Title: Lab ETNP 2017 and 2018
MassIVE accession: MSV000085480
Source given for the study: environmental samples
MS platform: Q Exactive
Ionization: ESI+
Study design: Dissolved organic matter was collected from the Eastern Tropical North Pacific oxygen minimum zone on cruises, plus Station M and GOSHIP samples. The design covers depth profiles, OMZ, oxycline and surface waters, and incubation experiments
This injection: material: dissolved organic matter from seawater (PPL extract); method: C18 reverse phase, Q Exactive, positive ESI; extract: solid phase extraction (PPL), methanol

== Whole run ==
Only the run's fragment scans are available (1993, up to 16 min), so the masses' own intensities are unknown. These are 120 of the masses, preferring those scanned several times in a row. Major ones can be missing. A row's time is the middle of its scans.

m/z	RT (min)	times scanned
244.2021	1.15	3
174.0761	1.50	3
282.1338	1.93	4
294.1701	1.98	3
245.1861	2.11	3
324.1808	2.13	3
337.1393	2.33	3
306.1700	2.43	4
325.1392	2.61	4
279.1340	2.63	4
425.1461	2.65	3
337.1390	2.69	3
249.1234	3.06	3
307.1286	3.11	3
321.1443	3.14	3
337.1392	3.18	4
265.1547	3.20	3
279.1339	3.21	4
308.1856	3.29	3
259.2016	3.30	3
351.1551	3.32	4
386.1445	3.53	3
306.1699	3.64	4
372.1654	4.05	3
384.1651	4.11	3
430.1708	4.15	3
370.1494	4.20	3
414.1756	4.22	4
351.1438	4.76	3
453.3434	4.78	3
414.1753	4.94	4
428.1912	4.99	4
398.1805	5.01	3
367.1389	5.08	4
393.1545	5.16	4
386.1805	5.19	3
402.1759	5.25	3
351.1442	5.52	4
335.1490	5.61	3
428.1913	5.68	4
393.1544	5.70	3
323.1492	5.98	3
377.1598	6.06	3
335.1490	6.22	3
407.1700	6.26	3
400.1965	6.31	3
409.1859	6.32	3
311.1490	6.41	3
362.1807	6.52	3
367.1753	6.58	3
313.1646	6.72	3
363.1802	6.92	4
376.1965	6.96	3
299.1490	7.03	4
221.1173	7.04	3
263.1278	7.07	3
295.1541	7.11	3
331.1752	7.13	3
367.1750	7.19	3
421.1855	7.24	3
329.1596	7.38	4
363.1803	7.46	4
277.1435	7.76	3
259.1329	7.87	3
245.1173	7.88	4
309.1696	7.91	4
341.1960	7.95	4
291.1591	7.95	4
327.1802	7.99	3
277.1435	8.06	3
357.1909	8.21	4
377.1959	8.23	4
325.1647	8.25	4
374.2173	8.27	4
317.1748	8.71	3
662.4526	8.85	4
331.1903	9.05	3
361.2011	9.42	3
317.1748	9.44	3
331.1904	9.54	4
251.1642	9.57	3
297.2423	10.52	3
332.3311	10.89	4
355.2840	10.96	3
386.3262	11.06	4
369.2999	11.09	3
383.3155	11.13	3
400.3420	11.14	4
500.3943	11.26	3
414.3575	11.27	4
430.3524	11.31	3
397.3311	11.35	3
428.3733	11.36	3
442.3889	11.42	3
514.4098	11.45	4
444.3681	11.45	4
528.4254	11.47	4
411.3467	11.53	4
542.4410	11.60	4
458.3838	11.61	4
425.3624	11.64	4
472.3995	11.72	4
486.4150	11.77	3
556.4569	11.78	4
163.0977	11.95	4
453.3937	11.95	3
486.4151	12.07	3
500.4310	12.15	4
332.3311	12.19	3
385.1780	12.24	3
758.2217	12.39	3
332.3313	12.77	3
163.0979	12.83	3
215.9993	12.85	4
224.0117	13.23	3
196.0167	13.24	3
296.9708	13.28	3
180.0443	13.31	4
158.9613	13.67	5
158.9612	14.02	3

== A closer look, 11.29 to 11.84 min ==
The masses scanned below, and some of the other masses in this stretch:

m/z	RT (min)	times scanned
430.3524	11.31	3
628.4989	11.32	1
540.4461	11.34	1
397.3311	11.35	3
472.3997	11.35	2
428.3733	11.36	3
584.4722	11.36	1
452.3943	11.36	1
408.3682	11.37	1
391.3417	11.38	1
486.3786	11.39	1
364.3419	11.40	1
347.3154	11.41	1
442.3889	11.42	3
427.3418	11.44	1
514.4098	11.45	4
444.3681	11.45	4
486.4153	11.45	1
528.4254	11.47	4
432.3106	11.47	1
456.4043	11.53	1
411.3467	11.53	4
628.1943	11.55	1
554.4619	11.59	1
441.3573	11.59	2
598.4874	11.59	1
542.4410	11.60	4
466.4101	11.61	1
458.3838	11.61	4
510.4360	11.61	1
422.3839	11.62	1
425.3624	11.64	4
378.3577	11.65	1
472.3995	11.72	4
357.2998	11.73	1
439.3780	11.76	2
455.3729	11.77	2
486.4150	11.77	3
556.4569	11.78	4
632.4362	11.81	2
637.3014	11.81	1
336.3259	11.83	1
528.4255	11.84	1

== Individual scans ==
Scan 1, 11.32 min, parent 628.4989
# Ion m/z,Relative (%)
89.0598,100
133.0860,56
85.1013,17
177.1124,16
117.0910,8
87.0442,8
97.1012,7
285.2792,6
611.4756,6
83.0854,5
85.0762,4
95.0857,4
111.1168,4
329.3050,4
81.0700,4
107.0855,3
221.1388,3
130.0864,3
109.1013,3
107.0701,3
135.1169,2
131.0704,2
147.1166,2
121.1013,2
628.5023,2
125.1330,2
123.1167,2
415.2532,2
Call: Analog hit: Polidocanol | CCCCCCCCCCCCOCCOCCOCCOCCOCCOCCOCCOCCOCCO | [M+NH4]+ | delta +28.0313 | +C2H4. So [M+NH4]+ of C32H66O10. Likely change: C2H4 more (chain two carbons longer, or two methyls). The formula is firmer than the structure.
Peak formulas, by exact mass: 83.0854 C6H11+; 85.1013 C6H13+; 87.0442 C4H7O2+; 89.0598 C4H9O2+; 97.1012 C7H13+; 107.0701 C4H11O3+; 111.1168 C8H15+; 117.0910 C6H13O2+; 125.1330 C9H17+; 131.0704 C6H11O3+; 133.0860 C6H13O3+; 177.1124 C8H17O4+; 221.1388 C10H21O5+; 285.2792 C18H37O2+; 329.3050 C20H41O3+; 415.2532 C18H39O10+; 628.5023 precursor

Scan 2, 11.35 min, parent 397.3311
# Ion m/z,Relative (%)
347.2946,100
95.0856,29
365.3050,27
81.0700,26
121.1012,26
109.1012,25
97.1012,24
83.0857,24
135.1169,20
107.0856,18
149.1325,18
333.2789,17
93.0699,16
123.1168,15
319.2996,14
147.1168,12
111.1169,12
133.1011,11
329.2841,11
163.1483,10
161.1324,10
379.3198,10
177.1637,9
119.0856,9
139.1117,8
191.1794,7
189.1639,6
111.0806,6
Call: Composition C24H45O4+; not identified further. (p = 0.99). Class: Fatty Acyls.
Peak formulas, by exact mass: 81.0700 C6H9+; 83.0857 C6H11+; 93.0699 C7H9+; 95.0856 C7H11+; 97.1012 C7H13+; 107.0856 C8H11+; 109.1012 C8H13+; 111.0806 C7H11O+; 111.1169 C8H15+; 119.0856 C9H11+; 121.1012 C9H13+; 123.1168 C9H15+; 133.1011 C10H13+; 135.1169 C10H15+; 139.1117 C9H15O+; 147.1168 C11H15+; 149.1325 C11H17+; 161.1324 C12H17+; 163.1483 C12H19+; 177.1637 C13H21+; 189.1639 C14H21+; 191.1794 C14H23+; 319.2996 C22H39O+; 329.2841 C23H37O+; 333.2789 C22H37O2+; 347.2946 C23H39O2+; 365.3050 C23H41O3+; 379.3198 C24H43O3+

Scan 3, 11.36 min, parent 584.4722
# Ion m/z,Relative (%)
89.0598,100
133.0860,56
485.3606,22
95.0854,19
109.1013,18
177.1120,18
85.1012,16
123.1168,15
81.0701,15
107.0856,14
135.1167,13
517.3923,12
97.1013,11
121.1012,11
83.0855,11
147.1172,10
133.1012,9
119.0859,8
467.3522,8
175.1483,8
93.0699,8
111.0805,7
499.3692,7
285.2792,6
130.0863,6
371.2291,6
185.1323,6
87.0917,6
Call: [M+NH4]+ of C30H62O9; a weak lead is CCCCCCCCCCCCCCOCCOCCOCCOCCOCCOCCOCCOCCO or something close to it. (p = 0.55). Class: Organooxygen compounds. This scan alone may not settle the call.
Peak formulas, by exact mass: 81.0701 C6H9+; 83.0855 C6H11+; 85.1012 C6H13+; 89.0598 C4H9O2+; 93.0699 C7H9+; 95.0854 C7H11+; 97.1013 C7H13+; 107.0856 C8H11+; 109.1013 C8H13+; 111.0805 C7H11O+; 119.0859 C9H11+; 121.1012 C9H13+; 123.1168 C9H15+; 133.0860 C6H13O3+; 133.1012 C10H13+; 135.1167 C10H15+; 147.1172 C11H15+; 175.1483 C13H19+; 177.1120 C8H17O4+; 185.1323 C14H17+; 285.2792 C18H37O2+

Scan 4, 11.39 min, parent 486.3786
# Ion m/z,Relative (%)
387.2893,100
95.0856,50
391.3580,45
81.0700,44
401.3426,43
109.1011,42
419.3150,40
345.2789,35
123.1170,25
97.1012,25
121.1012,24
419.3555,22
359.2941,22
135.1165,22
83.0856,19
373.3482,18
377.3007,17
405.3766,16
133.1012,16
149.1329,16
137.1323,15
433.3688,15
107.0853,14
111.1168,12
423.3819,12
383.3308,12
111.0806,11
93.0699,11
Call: C27H52NO6+; most likely C27H48O6 as [M+NH4]+. No structure assigned. (p = 0.96).
Peak formulas, by exact mass: 81.0700 C6H9+; 83.0856 C6H11+; 93.0699 C7H9+; 95.0856 C7H11+; 97.1012 C7H13+; 107.0853 C8H11+; 109.1011 C8H13+; 111.0806 C7H11O+; 111.1168 C8H15+; 121.1012 C9H13+; 123.1170 C9H15+; 133.1012 C10H13+; 135.1165 C10H15+; 137.1323 C10H17+; 149.1329 C11H17+; 359.2941 C24H39O2+; 387.2893 C25H39O3+; 391.3580 C26H47O2+; 419.3150 C26H43O4+

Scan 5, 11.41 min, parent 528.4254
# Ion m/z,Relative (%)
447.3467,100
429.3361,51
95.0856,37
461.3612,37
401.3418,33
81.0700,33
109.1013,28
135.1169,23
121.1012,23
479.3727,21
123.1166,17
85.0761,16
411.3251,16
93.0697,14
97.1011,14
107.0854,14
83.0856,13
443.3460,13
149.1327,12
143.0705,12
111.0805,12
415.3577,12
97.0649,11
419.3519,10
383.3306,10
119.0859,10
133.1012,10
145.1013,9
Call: C30H58NO6+; most likely C30H54O6 as [M+NH4]+. No structure assigned. (p = 0.99).
Peak formulas, by exact mass: 81.0700 C6H9+; 83.0856 C6H11+; 93.0697 C7H9+; 95.0856 C7H11+; 97.0649 C6H9O+; 97.1011 C7H13+; 107.0854 C8H11+; 109.1013 C8H13+; 111.0805 C7H11O+; 119.0859 C9H11+; 121.1012 C9H13+; 123.1166 C9H15+; 133.1012 C10H13+; 135.1169 C10H15+; 143.0705 C7H11O3+; 145.1013 C11H13+; 149.1327 C11H17+; 383.3306 C27H43O+; 401.3418 C27H45O2+; 411.3251 C28H43O2+; 415.3577 C28H47O2+; 419.3519 C27H47O3+; 429.3361 C28H45O3+; 447.3467 C28H47O4+; 479.3727 C29H51O5+

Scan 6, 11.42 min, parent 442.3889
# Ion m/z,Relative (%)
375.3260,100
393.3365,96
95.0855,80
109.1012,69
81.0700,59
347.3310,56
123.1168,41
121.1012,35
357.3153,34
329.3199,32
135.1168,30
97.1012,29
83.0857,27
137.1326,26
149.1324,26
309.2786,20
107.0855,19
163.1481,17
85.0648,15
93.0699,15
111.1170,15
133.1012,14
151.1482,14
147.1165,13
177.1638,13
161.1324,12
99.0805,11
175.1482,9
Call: Composition C26H52NO4+; not identified further. (p = 1.00).
Peak formulas, by exact mass: 81.0700 C6H9+; 83.0857 C6H11+; 85.0648 C5H9O+; 93.0699 C7H9+; 95.0855 C7H11+; 97.1012 C7H13+; 99.0805 C6H11O+; 107.0855 C8H11+; 109.1012 C8H13+; 111.1170 C8H15+; 121.1012 C9H13+; 123.1168 C9H15+; 133.1012 C10H13+; 135.1168 C10H15+; 137.1326 C10H17+; 147.1165 C11H15+; 149.1324 C11H17+; 151.1482 C11H19+; 161.1324 C12H17+; 163.1481 C12H19+; 175.1482 C13H19+; 177.1638 C13H21+; 309.2786 C20H37O2+; 329.3199 C24H41+; 347.3310 C24H43O+; 357.3153 C25H41O+; 375.3260 C25H43O2+; 393.3365 C25H45O3+

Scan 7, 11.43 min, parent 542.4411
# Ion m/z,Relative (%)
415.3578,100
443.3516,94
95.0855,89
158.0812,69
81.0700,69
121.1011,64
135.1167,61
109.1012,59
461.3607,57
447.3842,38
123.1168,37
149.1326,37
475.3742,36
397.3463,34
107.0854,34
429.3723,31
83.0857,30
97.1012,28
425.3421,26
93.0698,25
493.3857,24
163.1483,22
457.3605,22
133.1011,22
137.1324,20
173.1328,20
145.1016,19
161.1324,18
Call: Composition C31H60NO6+; not identified further. (p = 1.00).
Peak formulas, by exact mass: 81.0700 C6H9+; 83.0857 C6H11+; 93.0698 C7H9+; 95.0855 C7H11+; 97.1012 C7H13+; 107.0854 C8H11+; 109.1012 C8H13+; 121.1011 C9H13+; 123.1168 C9H15+; 133.1011 C10H13+; 135.1167 C10H15+; 137.1324 C10H17+; 145.1016 C11H13+; 149.1326 C11H17+; 158.0812 C7H12NO3+; 161.1324 C12H17+; 163.1483 C12H19+; 173.1328 C13H17+; 397.3463 C28H45O+; 415.3578 C28H47O2+; 425.3421 C29H45O2+; 429.3723 C29H49O2+; 443.3516 C29H47O3+; 447.3842 C29H51O3+

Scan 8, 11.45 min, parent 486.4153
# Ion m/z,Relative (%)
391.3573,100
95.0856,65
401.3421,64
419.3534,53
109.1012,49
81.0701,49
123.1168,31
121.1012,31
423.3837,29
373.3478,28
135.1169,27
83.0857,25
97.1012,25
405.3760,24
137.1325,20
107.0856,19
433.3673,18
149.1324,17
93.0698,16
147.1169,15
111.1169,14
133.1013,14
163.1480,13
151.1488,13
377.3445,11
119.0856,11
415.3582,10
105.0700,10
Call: C28H56NO5+; most likely C28H52O5 as [M+NH4]+. No structure assigned. (p = 0.99).
Peak formulas, by exact mass: 81.0701 C6H9+; 83.0857 C6H11+; 93.0698 C7H9+; 95.0856 C7H11+; 97.1012 C7H13+; 105.0700 C8H9+; 107.0856 C8H11+; 109.1012 C8H13+; 111.1169 C8H15+; 119.0856 C9H11+; 121.1012 C9H13+; 123.1168 C9H15+; 133.1013 C10H13+; 135.1169 C10H15+; 137.1325 C10H17+; 147.1169 C11H15+; 149.1324 C11H17+; 151.1488 C11H19+; 163.1480 C12H19+; 391.3573 C26H47O2+; 401.3421 C27H45O2+; 415.3582 C28H47O2+; 419.3534 C27H47O3+; 423.3837 C27H51O3+; 433.3673 C28H49O3+

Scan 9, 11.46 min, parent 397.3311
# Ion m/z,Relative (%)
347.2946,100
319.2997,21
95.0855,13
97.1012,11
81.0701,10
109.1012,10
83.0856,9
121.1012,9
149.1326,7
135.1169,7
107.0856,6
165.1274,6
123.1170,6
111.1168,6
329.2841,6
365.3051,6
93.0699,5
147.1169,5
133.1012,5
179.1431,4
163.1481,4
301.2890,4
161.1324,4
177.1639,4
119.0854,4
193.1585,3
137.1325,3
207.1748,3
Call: Composition C24H45O4+; not identified further. (p = 0.99). Class: Fatty Acyls.
Peak formulas, by exact mass: 81.0701 C6H9+; 83.0856 C6H11+; 93.0699 C7H9+; 95.0855 C7H11+; 97.1012 C7H13+; 107.0856 C8H11+; 109.1012 C8H13+; 111.1168 C8H15+; 121.1012 C9H13+; 123.1170 C9H15+; 133.1012 C10H13+; 135.1169 C10H15+; 147.1169 C11H15+; 149.1326 C11H17+; 163.1481 C12H19+; 165.1274 C11H17O+; 179.1431 C12H19O+; 319.2997 C22H39O+; 329.2841 C23H37O+; 347.2946 C23H39O2+; 365.3051 C23H41O3+

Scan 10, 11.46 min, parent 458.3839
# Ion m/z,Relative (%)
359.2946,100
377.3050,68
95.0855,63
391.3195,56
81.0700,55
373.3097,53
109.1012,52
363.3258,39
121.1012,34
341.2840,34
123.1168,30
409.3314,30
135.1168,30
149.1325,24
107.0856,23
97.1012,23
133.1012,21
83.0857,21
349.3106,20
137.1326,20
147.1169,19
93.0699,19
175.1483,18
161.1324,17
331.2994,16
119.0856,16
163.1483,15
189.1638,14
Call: C26H52NO5+; most likely C26H48O5 as [M+NH4]+. No structure assigned. (p = 0.99).
Peak formulas, by exact mass: 81.0700 C6H9+; 83.0857 C6H11+; 93.0699 C7H9+; 95.0855 C7H11+; 97.1012 C7H13+; 107.0856 C8H11+; 109.1012 C8H13+; 119.0856 C9H11+; 121.1012 C9H13+; 123.1168 C9H15+; 133.1012 C10H13+; 135.1168 C10H15+; 137.1326 C10H17+; 147.1169 C11H15+; 149.1325 C11H17+; 161.1324 C12H17+; 163.1483 C12H19+; 175.1483 C13H19+; 189.1638 C14H21+; 331.2994 C23H39O+; 341.2840 C24H37O+; 349.3106 C23H41O2+; 359.2946 C24H39O2+; 363.3258 C24H43O2+; 373.3097 C25H41O2+; 377.3050 C24H41O3+; 409.3314 C25H45O4+

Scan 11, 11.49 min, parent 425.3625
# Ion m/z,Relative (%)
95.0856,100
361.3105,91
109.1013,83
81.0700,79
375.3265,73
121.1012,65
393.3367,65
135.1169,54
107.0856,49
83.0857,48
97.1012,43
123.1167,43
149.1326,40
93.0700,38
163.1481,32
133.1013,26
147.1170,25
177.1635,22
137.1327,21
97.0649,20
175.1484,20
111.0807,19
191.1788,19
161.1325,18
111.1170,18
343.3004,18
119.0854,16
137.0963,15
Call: Composition C26H49O4+; not identified further. (p = 0.99).
Peak formulas, by exact mass: 81.0700 C6H9+; 83.0857 C6H11+; 93.0700 C7H9+; 95.0856 C7H11+; 97.0649 C6H9O+; 97.1012 C7H13+; 107.0856 C8H11+; 109.1013 C8H13+; 111.0807 C7H11O+; 111.1170 C8H15+; 119.0854 C9H11+; 121.1012 C9H13+; 123.1167 C9H15+; 133.1013 C10H13+; 135.1169 C10H15+; 137.0963 C9H13O+; 137.1327 C10H17+; 147.1170 C11H15+; 149.1326 C11H17+; 161.1325 C12H17+; 163.1481 C12H19+; 175.1484 C13H19+; 177.1635 C13H21+; 191.1788 C14H23+; 343.3004 C24H39O+; 361.3105 C24H41O2+; 375.3265 C25H43O2+; 393.3367 C25H45O3+

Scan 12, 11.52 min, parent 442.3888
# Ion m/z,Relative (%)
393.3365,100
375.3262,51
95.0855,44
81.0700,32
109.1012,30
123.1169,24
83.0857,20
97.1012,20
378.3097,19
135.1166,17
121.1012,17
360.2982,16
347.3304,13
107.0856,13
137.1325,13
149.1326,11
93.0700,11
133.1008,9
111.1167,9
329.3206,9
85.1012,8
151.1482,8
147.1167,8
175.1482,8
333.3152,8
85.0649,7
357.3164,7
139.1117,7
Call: Tentatively the lipid FA 25:2;O2 methyl ester (C26H48O4, [M+NH4]+). (p = 0.54).
Peak formulas, by exact mass: 81.0700 C6H9+; 83.0857 C6H11+; 85.0649 C5H9O+; 85.1012 C6H13+; 93.0700 C7H9+; 95.0855 C7H11+; 97.1012 C7H13+; 107.0856 C8H11+; 109.1012 C8H13+; 111.1167 C8H15+; 121.1012 C9H13+; 123.1169 C9H15+; 133.1008 C10H13+; 135.1166 C10H15+; 137.1325 C10H17+; 139.1117 C9H15O+; 147.1167 C11H15+; 149.1326 C11H17+; 151.1482 C11H19+; 175.1482 C13H19+; 329.3206 C24H41+; 333.3152 C23H41O+; 347.3304 C24H43O+; 357.3164 C25H41O+; 375.3262 C25H43O2+; 393.3365 C25H45O3+

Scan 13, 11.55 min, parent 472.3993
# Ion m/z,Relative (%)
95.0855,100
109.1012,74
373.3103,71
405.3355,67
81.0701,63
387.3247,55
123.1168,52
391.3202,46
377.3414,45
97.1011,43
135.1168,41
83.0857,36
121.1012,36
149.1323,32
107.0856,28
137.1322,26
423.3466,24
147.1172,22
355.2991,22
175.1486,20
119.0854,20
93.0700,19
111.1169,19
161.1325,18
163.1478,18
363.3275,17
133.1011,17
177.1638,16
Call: Composition C27H54NO5+; not identified further. (p = 1.00).
Peak formulas, by exact mass: 81.0701 C6H9+; 83.0857 C6H11+; 93.0700 C7H9+; 95.0855 C7H11+; 97.1011 C7H13+; 107.0856 C8H11+; 109.1012 C8H13+; 111.1169 C8H15+; 119.0854 C9H11+; 121.1012 C9H13+; 123.1168 C9H15+; 133.1011 C10H13+; 135.1168 C10H15+; 137.1322 C10H17+; 147.1172 C11H15+; 149.1323 C11H17+; 161.1325 C12H17+; 163.1478 C12H19+; 175.1486 C13H19+; 177.1638 C13H21+; 355.2991 C25H39O+; 373.3103 C25H41O2+; 377.3414 C25H45O2+; 391.3202 C25H43O3+; 405.3355 C26H45O3+; 423.3466 C26H47O4+

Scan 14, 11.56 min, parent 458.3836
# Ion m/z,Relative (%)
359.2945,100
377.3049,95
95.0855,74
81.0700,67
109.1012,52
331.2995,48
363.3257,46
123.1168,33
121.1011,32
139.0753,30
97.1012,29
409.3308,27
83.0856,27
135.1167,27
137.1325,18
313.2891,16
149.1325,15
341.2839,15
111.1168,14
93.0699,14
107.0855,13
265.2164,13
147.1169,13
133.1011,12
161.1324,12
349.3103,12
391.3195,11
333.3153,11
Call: C26H52NO5+; most likely C26H48O5 as [M+NH4]+. No structure assigned. (p = 0.99).
Peak formulas, by exact mass: 81.0700 C6H9+; 83.0856 C6H11+; 93.0699 C7H9+; 95.0855 C7H11+; 97.1012 C7H13+; 107.0855 C8H11+; 109.1012 C8H13+; 111.1168 C8H15+; 121.1011 C9H13+; 123.1168 C9H15+; 133.1011 C10H13+; 135.1167 C10H15+; 137.1325 C10H17+; 139.0753 C8H11O2+; 147.1169 C11H15+; 149.1325 C11H17+; 161.1324 C12H17+; 313.2891 C23H37+; 331.2995 C23H39O+; 333.3153 C23H41O+; 341.2839 C24H37O+; 349.3103 C23H41O2+; 359.2945 C24H39O2+; 363.3257 C24H43O2+; 377.3049 C24H41O3+; 409.3308 C25H45O4+

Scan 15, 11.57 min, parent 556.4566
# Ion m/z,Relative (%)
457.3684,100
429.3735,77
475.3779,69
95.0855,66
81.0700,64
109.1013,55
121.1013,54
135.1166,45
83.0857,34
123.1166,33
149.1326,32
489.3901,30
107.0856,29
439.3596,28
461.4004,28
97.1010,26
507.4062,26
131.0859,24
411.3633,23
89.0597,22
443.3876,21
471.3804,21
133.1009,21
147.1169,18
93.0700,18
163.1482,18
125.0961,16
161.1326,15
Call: C32H62NO6+; most likely C32H58O6 as [M+NH4]+. No structure assigned. (p = 0.98).
Peak formulas, by exact mass: 81.0700 C6H9+; 83.0857 C6H11+; 93.0700 C7H9+; 95.0855 C7H11+; 97.1010 C7H13+; 107.0856 C8H11+; 109.1013 C8H13+; 121.1013 C9H13+; 123.1166 C9H15+; 125.0961 C8H13O+; 131.0859 C10H11+; 133.1009 C10H13+; 135.1166 C10H15+; 147.1169 C11H15+; 149.1326 C11H17+; 161.1326 C12H17+; 163.1482 C12H19+; 411.3633 C29H47O+; 429.3735 C29H49O2+; 443.3876 C30H51O2+; 457.3684 C30H49O3+; 461.4004 C30H53O3+; 475.3779 C30H51O4+

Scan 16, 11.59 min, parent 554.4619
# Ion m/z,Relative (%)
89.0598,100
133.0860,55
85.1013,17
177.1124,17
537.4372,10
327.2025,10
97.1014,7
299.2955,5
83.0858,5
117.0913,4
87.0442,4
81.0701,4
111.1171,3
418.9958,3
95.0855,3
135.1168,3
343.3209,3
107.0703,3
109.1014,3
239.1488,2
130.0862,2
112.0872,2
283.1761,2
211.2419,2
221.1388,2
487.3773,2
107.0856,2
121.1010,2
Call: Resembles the [M+NH4]+ spectrum of Polidocanol (CCCCCCCCCCCCOCCOCCOCCOCCOCCOCCOCCOCCOCCO, m/z 600.4681); the precursor differs by -CH2O2. So [M+NH4]+ of C29H60O8. The link is tentative.
Peak formulas, by exact mass: 83.0858 C6H11+; 85.1013 C6H13+; 87.0442 C4H7O2+; 97.1014 C7H13+; 107.0703 C4H11O3+; 111.1171 C8H15+; 117.0913 C6H13O2+; 211.2419 C15H31+; 239.1488 C10H23O6+; 283.1761 C12H27O7+; 537.4372 C29H61O8+

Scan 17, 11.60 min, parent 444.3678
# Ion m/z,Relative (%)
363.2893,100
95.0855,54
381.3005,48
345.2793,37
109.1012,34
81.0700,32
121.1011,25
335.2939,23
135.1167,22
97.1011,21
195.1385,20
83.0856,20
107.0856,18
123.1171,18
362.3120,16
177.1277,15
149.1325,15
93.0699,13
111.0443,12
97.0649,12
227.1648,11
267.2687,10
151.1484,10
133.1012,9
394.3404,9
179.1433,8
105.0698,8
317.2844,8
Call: C25H50NO5+; most likely C25H46O5 as [M+NH4]+. No structure assigned. (p = 0.95).
Peak formulas, by exact mass: 81.0700 C6H9+; 83.0856 C6H11+; 93.0699 C7H9+; 95.0855 C7H11+; 97.0649 C6H9O+; 97.1011 C7H13+; 105.0698 C8H9+; 107.0856 C8H11+; 109.1012 C8H13+; 111.0443 C6H7O2+; 121.1011 C9H13+; 123.1171 C9H15+; 133.1012 C10H13+; 135.1167 C10H15+; 149.1325 C11H17+; 151.1484 C11H19+; 177.1277 C12H17O+; 179.1433 C12H19O+; 195.1385 C12H19O2+; 227.1648 C13H23O3+; 267.2687 C18H35O+; 317.2844 C22H37O+; 335.2939 C22H39O2+; 345.2793 C23H37O2+; 363.2893 C23H39O3+; 381.3005 C23H41O4+

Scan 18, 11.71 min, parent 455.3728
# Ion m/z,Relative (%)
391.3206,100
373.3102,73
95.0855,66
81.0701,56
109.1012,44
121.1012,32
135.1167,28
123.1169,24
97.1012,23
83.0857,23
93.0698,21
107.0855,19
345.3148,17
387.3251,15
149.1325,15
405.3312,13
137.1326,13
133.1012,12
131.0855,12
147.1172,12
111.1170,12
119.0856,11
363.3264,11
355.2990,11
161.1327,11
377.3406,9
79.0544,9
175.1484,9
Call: C27H51O5+; most likely C27H50O5 as [M+H]+. No structure assigned. (p = 0.79).
Peak formulas, by exact mass: 79.0544 C6H7+; 81.0701 C6H9+; 83.0857 C6H11+; 93.0698 C7H9+; 95.0855 C7H11+; 97.1012 C7H13+; 107.0855 C8H11+; 109.1012 C8H13+; 111.1170 C8H15+; 119.0856 C9H11+; 121.1012 C9H13+; 123.1169 C9H15+; 131.0855 C10H11+; 133.1012 C10H13+; 135.1167 C10H15+; 137.1326 C10H17+; 147.1172 C11H15+; 149.1325 C11H17+; 161.1327 C12H17+; 175.1484 C13H19+; 345.3148 C24H41O+; 355.2990 C25H39O+; 363.3264 C24H43O2+; 373.3102 C25H41O2+; 377.3406 C25H45O2+; 387.3251 C26H43O2+; 391.3206 C25H43O3+

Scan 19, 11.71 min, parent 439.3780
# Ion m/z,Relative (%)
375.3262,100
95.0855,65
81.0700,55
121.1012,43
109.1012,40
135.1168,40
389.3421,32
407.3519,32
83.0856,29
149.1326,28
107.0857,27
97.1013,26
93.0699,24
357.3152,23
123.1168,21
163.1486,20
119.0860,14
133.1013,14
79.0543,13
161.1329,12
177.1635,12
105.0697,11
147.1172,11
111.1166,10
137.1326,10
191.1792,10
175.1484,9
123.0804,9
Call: C27H51O4+; most likely C27H50O4 as [M+H]+. No structure assigned. (p = 0.98). Class: Fatty Acyls.
Peak formulas, by exact mass: 79.0543 C6H7+; 81.0700 C6H9+; 83.0856 C6H11+; 93.0699 C7H9+; 95.0855 C7H11+; 97.1013 C7H13+; 105.0697 C8H9+; 107.0857 C8H11+; 109.1012 C8H13+; 111.1166 C8H15+; 119.0860 C9H11+; 121.1012 C9H13+; 123.0804 C8H11O+; 123.1168 C9H15+; 133.1013 C10H13+; 135.1168 C10H15+; 137.1326 C10H17+; 147.1172 C11H15+; 149.1326 C11H17+; 161.1329 C12H17+; 163.1486 C12H19+; 175.1484 C13H19+; 177.1635 C13H21+; 191.1792 C14H23+; 357.3152 C25H41O+; 375.3262 C25H43O2+; 389.3421 C26H45O2+; 407.3519 C26H47O3+

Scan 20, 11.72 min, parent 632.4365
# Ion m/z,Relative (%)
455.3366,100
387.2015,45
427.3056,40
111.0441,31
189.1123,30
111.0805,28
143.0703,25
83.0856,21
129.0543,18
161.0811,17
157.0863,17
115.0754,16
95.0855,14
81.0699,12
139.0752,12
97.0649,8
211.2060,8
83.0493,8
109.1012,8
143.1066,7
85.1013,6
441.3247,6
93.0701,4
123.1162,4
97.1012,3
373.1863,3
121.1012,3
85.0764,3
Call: C33H62NO10+; most likely C33H58O10 as [M+NH4]+. No structure assigned. (p = 1.00). Class: Glycerolipids.
Peak formulas, by exact mass: 81.0699 C6H9+; 83.0493 C5H7O+; 83.0856 C6H11+; 85.1013 C6H13+; 93.0701 C7H9+; 95.0855 C7H11+; 97.0649 C6H9O+; 109.1012 C8H13+; 111.0441 C6H7O2+; 111.0805 C7H11O+; 115.0754 C6H11O2+; 123.1162 C9H15+; 129.0543 C6H9O3+; 139.0752 C8H11O2+; 143.0703 C7H11O3+; 143.1066 C8H15O2+; 157.0863 C8H13O3+; 161.0811 C7H13O4+; 189.1123 C9H17O4+; 211.2060 C14H27O+; 387.2015 C19H31O8+; 427.3056 C24H43O6+; 455.3366 C26H47O6+

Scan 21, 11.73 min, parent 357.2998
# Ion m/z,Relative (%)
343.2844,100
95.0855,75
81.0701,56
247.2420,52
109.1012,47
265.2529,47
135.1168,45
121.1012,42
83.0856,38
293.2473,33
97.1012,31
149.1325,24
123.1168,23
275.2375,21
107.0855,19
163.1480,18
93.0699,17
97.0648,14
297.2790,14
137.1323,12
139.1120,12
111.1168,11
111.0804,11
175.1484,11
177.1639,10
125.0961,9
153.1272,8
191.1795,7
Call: C21H41O4+; most likely C21H40O4 as [M+H]+. No structure assigned. (p = 0.97). Class: Fatty Acyls.
Ranked candidates for C21H40O4 [M+H]+: dimethyl nonadecanedioate, COC(=O)CCCCCCCCCCCCCCCCCC(=O)OC: 19%; other: 81%
Peak formulas, by exact mass: 81.0701 C6H9+; 83.0856 C6H11+; 93.0699 C7H9+; 95.0855 C7H11+; 97.0648 C6H9O+; 97.1012 C7H13+; 107.0855 C8H11+; 109.1012 C8H13+; 111.0804 C7H11O+; 111.1168 C8H15+; 121.1012 C9H13+; 123.1168 C9H15+; 125.0961 C8H13O+; 135.1168 C10H15+; 137.1323 C10H17+; 139.1120 C9H15O+; 149.1325 C11H17+; 153.1272 C10H17O+; 163.1480 C12H19+; 175.1484 C13H19+; 177.1639 C13H21+; 191.1795 C14H23+; 247.2420 C18H31+; 265.2529 C18H33O+; 275.2375 C19H31O+; 293.2473 C19H33O2+; 297.2790 C19H37O2+; 343.2844 C20H39O4+

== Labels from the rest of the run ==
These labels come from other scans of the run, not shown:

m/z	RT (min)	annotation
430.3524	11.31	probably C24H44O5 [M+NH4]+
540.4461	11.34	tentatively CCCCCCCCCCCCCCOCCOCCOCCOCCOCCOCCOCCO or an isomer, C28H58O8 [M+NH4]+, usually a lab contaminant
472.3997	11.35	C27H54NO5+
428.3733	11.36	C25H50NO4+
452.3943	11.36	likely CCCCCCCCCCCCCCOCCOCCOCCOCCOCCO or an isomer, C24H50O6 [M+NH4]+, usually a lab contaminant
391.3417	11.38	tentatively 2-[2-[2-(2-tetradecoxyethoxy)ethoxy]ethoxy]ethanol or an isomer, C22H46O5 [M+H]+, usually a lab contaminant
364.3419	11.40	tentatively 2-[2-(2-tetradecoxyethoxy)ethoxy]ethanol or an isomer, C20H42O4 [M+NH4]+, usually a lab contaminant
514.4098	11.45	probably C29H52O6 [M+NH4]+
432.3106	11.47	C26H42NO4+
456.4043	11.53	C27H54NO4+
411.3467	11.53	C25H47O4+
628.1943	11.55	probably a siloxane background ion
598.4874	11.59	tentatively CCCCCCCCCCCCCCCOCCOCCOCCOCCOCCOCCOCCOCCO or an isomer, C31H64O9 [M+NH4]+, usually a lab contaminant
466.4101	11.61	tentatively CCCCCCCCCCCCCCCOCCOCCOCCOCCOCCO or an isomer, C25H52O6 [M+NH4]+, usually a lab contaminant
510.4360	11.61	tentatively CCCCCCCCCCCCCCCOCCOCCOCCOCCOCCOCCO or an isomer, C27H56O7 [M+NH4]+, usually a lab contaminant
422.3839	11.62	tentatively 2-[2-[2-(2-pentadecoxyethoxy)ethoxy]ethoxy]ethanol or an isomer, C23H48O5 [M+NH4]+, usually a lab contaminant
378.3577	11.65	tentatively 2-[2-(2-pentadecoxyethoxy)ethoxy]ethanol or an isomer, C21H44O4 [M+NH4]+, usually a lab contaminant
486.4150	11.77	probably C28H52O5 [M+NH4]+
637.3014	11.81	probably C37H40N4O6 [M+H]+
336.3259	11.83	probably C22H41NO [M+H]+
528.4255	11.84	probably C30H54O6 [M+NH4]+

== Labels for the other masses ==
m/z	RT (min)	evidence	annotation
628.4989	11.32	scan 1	probably C32H66O10 [M+NH4]+, in a PEG-type series, so probably a contaminant
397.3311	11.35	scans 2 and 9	C24H45O4+
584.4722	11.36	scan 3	tentatively CCCCCCCCCCCCCCOCCOCCOCCOCCOCCOCCOCCOCCO or an isomer, C30H62O9 [M+NH4]+, usually a lab contaminant
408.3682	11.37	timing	probably [M+NH4]+ of the molecule that gives 391.3417 (C22H46O5), usually a lab contaminant
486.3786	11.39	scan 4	probably C27H48O6 [M+NH4]+
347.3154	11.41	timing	probably [M+H]+ of the molecule that gives 364.3419 (tentatively 2-[2-(2-tetradecoxyethoxy)ethoxy]ethanol or an isomer), usually a lab contaminant
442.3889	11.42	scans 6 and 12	tentatively FA 25:2;O2 methyl ester, C26H48O4 [M+NH4]+
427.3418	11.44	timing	probably [M+H]+ of the molecule that gives 444.3681 (C25H46O5)
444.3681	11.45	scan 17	probably C25H46O5 [M+NH4]+
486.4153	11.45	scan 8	probably C28H52O5 [M+NH4]+
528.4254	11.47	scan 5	probably C30H54O6 [M+NH4]+
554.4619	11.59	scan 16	probably C29H60O8 [M+NH4]+, in a PEG-type series, so probably a contaminant
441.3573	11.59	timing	probably [M+H]+ of the molecule that gives 458.3838 (C26H48O5)
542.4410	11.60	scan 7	C31H60NO6+
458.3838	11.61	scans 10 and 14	probably C26H48O5 [M+NH4]+
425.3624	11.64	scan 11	C26H49O4+
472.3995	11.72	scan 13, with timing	probably [M+NH4]+ of the molecule that gives 455.3729 (C27H50O5)
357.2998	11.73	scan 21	probably C21H40O4 [M+H]+
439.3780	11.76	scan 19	probably C27H50O4 [M+H]+
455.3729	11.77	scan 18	probably C27H50O5 [M+H]+
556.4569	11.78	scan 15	probably C32H58O6 [M+NH4]+
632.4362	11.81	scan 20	probably C33H58O10 [M+NH4]+

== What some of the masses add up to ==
- At 11.38 min, 2 masses probably come from one molecule, tentatively 2-[2-[2-(2-tetradecoxyethoxy)ethoxy]ethoxy]ethanol or an isomer (C22H46O5), usually a lab contaminant: 391.3417 [M+H]+ and 408.3682 [M+NH4]+.
- At 11.40 min, 2 masses probably come from one molecule, tentatively 2-[2-(2-tetradecoxyethoxy)ethoxy]ethanol or an isomer (C20H42O4), usually a lab contaminant: 364.3419 [M+NH4]+ and 347.3154 [M+H]+.
- At 11.45 min, 2 masses probably come from one molecule, C25H46O5: 444.3681 [M+NH4]+ and 427.3418 [M+H]+.
- At 11.61 min, 2 masses probably come from one molecule, C26H48O5: 458.3838 [M+NH4]+ and 441.3573 [M+H]+.
- At 11.77 min, 2 masses probably come from one molecule, C27H50O5: 455.3729 [M+H]+ and 472.3995 [M+NH4]+.